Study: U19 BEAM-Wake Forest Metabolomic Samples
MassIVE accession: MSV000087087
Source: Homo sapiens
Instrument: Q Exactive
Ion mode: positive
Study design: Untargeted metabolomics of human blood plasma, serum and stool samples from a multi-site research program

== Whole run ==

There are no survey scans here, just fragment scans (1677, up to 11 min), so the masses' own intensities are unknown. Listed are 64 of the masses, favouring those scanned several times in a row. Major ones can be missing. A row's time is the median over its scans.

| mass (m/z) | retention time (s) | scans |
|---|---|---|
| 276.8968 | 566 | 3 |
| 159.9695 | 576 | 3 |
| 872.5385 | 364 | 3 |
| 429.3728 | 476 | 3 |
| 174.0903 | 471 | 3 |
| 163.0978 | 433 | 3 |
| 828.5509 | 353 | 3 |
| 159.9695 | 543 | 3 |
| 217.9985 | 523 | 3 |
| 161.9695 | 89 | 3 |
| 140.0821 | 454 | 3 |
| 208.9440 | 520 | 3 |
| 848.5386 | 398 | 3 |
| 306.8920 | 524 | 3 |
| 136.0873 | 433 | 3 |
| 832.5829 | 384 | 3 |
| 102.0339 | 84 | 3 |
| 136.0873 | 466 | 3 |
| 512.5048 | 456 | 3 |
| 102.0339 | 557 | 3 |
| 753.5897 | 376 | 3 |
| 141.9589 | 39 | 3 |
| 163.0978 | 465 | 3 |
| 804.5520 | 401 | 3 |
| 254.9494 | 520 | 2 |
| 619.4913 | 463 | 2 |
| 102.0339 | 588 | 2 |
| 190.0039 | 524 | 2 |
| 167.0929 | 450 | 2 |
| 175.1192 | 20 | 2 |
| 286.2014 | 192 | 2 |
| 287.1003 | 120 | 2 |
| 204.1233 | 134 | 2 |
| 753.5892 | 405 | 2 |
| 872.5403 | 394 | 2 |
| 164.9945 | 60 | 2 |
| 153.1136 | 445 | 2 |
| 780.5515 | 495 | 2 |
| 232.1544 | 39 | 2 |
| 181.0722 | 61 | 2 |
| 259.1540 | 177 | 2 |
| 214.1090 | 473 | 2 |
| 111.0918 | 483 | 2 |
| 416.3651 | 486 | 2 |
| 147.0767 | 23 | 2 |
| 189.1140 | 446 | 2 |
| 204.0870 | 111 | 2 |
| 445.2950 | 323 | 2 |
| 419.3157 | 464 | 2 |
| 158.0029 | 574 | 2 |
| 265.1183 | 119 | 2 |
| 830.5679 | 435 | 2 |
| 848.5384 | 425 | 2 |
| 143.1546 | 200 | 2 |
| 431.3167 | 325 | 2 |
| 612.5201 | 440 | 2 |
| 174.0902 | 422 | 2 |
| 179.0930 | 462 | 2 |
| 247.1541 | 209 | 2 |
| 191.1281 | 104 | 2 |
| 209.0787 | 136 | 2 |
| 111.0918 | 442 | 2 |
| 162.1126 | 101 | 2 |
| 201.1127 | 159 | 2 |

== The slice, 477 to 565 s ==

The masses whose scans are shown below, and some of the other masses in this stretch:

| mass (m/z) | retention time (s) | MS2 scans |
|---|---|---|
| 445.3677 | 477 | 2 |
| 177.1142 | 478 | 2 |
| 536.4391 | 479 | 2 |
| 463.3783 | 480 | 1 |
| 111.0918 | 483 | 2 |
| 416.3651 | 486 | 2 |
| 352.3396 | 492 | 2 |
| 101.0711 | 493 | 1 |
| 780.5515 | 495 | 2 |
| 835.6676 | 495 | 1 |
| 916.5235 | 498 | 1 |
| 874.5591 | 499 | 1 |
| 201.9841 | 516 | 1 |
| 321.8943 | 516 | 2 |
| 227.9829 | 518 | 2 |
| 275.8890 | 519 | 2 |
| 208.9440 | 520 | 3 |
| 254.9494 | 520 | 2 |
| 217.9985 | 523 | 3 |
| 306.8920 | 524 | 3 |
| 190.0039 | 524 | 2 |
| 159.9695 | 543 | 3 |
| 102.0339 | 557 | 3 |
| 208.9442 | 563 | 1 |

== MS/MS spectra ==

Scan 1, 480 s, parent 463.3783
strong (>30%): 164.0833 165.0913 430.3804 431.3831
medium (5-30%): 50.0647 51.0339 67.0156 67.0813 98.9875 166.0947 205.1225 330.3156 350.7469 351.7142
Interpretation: Best ion formula, uncertain: C29H51O4+. This ion alone may not settle the call. Estimated probability 0.90.
Annotated peaks: 205.1225 C13H17O2+; 165.0913 C10H13O2+; 164.0833 C10H12O2+•

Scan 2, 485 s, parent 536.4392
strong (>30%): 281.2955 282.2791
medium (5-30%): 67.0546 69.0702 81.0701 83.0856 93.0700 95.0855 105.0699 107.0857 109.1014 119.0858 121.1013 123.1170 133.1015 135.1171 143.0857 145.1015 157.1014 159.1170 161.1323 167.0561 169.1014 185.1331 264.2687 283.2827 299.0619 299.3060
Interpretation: Small ions: 169.1014 C13H13+, 167.0561 C6H7N4O2+, 161.1323 C12H17+, 159.1170 C12H15+, 157.1014 C12H13+, 145.1015 C11H13+, 143.0857 C11H11+, 135.1171 C10H15+, 133.1015 C10H13+, 123.1170 C9H15+, 121.1013 C9H13+, 119.0858 C9H11+, 109.1014 C8H13+, 107.0857 C8H11+, 105.0699 C8H9+, 95.0855 C7H11+, 93.0700 C7H9+, 83.0856 C6H11+, 81.0701 C6H9+, 69.0702 C5H9+, 67.0546 C5H7+. Formula: undetermined. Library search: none.

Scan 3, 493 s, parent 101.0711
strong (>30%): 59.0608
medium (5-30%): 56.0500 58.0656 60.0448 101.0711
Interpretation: Ion C4H9N2O+, likely [M+H]+ of C4H8N2O; structure open. Estimated probability 0.80.
Annotated peaks: 101.0711 C4H9N2O+ (precursor); 60.0448 C2H6NO+ (C2H3N lost); 59.0608 C2H7N2+ (C2H2O lost); 58.0656 C3H8N+ (HNCO lost); 56.0500 C3H6N+ (CH3NO lost)

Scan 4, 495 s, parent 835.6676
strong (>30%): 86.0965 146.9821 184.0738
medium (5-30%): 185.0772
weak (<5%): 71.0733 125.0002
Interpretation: Best ion formula, uncertain: C47H93N2NaO6P+. Estimated probability 0.60.
Annotated peaks: 146.9821 C2H5NaO4P+; 86.0965 C5H12N+

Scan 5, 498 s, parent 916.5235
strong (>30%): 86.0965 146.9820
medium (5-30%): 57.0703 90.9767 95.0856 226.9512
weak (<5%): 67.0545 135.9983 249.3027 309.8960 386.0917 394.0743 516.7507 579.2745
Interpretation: Small ions: 95.0856 C7H11+, 86.0965 C5H12N+, 57.0703 C4H9+. Commonly read as 86.0965 (leucine or isoleucine immonium), though other structures fit. Formula: undetermined. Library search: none.

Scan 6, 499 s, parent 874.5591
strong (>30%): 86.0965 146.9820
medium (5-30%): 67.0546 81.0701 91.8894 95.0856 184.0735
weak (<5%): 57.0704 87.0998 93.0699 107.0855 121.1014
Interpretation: Small ions: 95.0856 C7H11+, 86.0965 C5H12N+, 81.0701 C6H9+, 67.0546 C5H7+. Formula: undetermined. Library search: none.

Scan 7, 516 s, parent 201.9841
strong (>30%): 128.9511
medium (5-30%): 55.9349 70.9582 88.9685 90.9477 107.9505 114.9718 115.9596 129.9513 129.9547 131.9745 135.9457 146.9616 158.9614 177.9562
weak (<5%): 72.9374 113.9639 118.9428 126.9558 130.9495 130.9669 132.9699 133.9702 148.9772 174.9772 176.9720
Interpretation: Likely inorganic or metal-containing ion. Estimated probability 0.80.

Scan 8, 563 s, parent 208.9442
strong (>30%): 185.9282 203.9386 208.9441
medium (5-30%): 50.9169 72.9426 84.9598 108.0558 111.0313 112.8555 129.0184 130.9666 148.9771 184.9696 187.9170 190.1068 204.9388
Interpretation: Likely inorganic or metal-containing ion. Estimated probability 0.80.

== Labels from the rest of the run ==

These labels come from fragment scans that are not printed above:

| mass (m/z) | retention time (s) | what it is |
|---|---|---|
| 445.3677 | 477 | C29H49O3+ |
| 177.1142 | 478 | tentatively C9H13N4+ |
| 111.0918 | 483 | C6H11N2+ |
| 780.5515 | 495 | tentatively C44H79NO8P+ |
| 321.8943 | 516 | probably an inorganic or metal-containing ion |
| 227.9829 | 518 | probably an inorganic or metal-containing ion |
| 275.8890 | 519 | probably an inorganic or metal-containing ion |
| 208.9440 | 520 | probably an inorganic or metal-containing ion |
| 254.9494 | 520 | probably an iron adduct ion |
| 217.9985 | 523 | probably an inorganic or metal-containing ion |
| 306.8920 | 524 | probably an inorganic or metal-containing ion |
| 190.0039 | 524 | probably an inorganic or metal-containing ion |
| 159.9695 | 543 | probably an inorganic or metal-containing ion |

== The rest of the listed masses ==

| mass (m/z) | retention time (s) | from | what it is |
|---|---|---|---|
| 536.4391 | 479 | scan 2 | unassigned |
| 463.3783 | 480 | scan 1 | tentatively C29H51O4+ |
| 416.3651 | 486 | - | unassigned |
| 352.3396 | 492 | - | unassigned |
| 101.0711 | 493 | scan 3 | probably C4H8N2O [M+H]+ |
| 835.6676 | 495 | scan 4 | tentatively C47H93N2NaO6P+ |
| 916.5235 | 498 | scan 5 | unassigned |
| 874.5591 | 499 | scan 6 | unassigned |
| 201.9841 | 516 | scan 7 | probably an inorganic or metal-containing ion |
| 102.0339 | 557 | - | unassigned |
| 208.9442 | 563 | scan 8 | probably an inorganic or metal-containing ion |